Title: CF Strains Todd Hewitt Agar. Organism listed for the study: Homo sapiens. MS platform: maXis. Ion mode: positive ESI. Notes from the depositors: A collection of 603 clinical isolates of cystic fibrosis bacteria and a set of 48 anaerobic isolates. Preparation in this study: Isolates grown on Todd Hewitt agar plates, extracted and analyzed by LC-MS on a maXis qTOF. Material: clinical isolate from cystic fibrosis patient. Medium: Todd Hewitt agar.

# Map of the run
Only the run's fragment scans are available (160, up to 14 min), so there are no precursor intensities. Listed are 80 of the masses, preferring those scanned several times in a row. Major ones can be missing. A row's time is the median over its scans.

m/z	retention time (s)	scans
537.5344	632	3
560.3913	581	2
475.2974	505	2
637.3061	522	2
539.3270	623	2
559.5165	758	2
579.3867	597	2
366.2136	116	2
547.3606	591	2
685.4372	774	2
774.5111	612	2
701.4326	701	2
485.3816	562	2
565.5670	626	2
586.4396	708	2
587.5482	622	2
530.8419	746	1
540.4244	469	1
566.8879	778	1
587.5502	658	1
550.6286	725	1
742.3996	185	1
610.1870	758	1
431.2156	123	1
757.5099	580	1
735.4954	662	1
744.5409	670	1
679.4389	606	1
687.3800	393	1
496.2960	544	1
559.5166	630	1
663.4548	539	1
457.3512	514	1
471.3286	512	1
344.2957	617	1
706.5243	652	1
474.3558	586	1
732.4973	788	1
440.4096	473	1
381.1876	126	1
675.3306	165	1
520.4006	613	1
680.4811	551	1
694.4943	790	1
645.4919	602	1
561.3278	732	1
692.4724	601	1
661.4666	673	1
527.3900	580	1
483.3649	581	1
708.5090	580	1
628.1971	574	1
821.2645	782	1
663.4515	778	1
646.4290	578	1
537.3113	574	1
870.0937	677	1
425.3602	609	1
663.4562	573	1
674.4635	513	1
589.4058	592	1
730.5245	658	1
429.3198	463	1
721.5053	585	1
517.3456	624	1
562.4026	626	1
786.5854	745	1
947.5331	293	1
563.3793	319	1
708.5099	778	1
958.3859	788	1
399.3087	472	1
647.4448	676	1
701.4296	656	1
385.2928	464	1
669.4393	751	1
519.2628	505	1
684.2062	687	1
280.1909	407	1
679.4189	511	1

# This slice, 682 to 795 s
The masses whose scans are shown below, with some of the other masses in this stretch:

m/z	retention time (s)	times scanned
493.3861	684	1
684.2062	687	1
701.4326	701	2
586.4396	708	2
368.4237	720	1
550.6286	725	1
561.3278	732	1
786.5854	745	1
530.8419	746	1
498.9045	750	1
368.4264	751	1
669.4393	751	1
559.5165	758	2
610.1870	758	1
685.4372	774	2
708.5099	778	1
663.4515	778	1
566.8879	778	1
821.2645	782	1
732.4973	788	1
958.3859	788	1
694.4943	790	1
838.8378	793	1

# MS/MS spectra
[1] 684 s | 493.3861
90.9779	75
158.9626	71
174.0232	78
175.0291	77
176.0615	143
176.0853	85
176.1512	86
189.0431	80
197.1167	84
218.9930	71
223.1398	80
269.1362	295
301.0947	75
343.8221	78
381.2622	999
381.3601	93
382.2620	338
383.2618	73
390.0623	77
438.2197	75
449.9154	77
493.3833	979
Ion C28H54NaO5+, likely [M+Na]+ of C28H54O5; structure open. A better scan would help confirm this. Estimated probability 0.78.
Peak assignments: 197.1167 C11H17O3+ | 381.2622 C20H38NaO5+ | 493.3833 C28H54NaO5+ (precursor)
Ranked candidates for C28H54O5 [M+Na]+: 2-ethylhexyl 6-[6-(2-ethylhexoxy)-6-oxohexoxy]hexanoate, CCCCC(CC)COC(=O)CCCCCOCCCCCC(=O)OCC(CC)CCCC, p=0.17 | something else, p=0.83

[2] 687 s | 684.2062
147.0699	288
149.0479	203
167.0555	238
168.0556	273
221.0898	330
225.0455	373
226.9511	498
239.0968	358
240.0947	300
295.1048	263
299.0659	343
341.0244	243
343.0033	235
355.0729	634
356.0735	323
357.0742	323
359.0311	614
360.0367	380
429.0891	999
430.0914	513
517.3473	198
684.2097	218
Reads as siloxane background ion. A better scan would help confirm this. Estimated probability 0.93.

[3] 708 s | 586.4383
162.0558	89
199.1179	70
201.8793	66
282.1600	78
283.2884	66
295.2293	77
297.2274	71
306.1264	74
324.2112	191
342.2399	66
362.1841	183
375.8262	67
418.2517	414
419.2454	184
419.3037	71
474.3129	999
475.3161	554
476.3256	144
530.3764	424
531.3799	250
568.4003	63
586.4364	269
Ion C36H61NO3P+, likely [M+H]+ of C36H60NO3P; structure open. Estimated probability 0.78. Class: Benzene and substituted derivatives.
Peak assignments: 362.1841 C20H29NO3P+ | 418.2517 C24H37NO3P+ | 474.3129 C28H45NO3P+ | 476.3256 C28H47NO3P+ | 530.3764 C32H53NO3P+ (loss of C4H8) | 586.4364 C36H61NO3P+ (precursor)
Ranked candidates for C36H60NO3P [M+H]+: CCCCN(CCCC)P(=O)(Oc1ccc(C(C)(C)C)cc1C(C)(C)C)Oc1ccc(C(C)(C)C)cc1C(C)(C)C (in silico), p=0.11 | CC(C)(C)c1cc(C(C)(C)C)c(OP(N)(=O)Oc2c(C(C)(C)C)cc(C(C)(C)C)cc2C(C)(C)C)c(C(C)(C)C)c1 (in silico), p=0.03 | something else, p=0.86

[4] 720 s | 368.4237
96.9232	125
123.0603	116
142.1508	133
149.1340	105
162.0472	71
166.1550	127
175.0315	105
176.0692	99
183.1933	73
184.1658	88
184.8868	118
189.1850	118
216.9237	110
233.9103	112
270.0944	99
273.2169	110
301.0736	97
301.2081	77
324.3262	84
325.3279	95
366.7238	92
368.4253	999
Tentative composition C25H54N+. A better scan would help confirm this.

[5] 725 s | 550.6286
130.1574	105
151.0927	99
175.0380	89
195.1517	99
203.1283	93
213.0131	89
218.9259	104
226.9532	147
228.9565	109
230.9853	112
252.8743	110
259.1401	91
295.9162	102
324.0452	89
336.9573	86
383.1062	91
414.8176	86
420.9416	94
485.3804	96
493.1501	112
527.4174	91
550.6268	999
Tentative composition C38H80N+.

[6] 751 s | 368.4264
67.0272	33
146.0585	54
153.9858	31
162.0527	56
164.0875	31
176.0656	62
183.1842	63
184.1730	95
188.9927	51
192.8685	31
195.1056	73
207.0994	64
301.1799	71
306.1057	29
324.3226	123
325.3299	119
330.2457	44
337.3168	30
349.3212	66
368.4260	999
Tentative composition C25H54N+. A better scan would help confirm this.

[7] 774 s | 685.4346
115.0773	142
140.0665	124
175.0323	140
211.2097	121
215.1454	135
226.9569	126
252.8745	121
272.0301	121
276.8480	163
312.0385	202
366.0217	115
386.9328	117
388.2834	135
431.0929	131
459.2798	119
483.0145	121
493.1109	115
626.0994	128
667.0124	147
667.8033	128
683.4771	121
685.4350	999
Tentative composition C42H63NaO4P+. This ion alone may not settle the call.

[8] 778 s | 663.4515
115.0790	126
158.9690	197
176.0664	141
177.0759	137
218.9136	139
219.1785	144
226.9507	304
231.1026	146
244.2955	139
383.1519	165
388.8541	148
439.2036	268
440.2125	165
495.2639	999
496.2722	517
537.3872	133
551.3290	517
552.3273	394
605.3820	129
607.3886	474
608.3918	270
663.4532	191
[M+H]+ of C42H63O4P; a weak lead is Tris(2,4-di-tert-butylphenyl)phosphate, CC(C)(C)c1ccc(OP(=O)(Oc2ccc(C(C)(C)C)cc2C(C)(C)C)Oc2ccc(C(C)(C)C)cc2C(C)(C)C)c(C(C)(C)C)c1 or something close to it.

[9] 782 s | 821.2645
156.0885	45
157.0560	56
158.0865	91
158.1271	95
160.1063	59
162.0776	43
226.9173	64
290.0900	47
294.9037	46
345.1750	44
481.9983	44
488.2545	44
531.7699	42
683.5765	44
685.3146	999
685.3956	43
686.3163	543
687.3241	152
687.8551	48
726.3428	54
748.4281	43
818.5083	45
Fragments with one fitting formula: 160.1063 C6H14N3O2+, 158.1271 C7H16N3O+.

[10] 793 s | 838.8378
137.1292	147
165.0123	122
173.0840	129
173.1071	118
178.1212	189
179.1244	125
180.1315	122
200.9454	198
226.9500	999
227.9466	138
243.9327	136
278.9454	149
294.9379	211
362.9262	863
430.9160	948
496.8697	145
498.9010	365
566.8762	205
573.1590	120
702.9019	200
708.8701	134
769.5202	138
Reads as salt cluster ion. A better scan would help confirm this. Estimated probability 0.70.

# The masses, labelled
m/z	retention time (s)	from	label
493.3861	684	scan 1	probably C28H54O5 [M+Na]+
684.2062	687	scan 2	probably a siloxane background ion
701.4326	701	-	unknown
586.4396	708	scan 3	probably C36H60NO3P [M+H]+
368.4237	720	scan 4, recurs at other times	tentatively C25H54N+ (perhaps background, or a peak's tail)
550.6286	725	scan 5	tentatively C38H80N+
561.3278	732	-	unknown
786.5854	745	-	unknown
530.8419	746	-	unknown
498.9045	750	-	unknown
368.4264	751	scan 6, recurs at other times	tentatively C25H54N+ (perhaps background, or a peak's tail)
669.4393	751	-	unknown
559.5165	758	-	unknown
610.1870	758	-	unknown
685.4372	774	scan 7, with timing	probably [M+Na]+ of the molecule that gives 663.4515 (tentatively Tris(2,4-di-tert-butylphenyl)phosphate or an isomer), usually a lab contaminant
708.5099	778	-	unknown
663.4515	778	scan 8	tentatively Tris(2,4-di-tert-butylphenyl)phosphate or an isomer, C42H63O4P [M+H]+, usually a lab contaminant
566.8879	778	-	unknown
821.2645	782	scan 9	unknown
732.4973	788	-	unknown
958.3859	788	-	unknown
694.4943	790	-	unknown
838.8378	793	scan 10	probably a salt cluster ion

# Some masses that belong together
- At 778 s, 2 masses probably come from one molecule, tentatively Tris(2,4-di-tert-butylphenyl)phosphate or an isomer (C42H63O4P), usually a lab contaminant: 663.4515 [M+H]+ and 685.4372 [M+Na]+.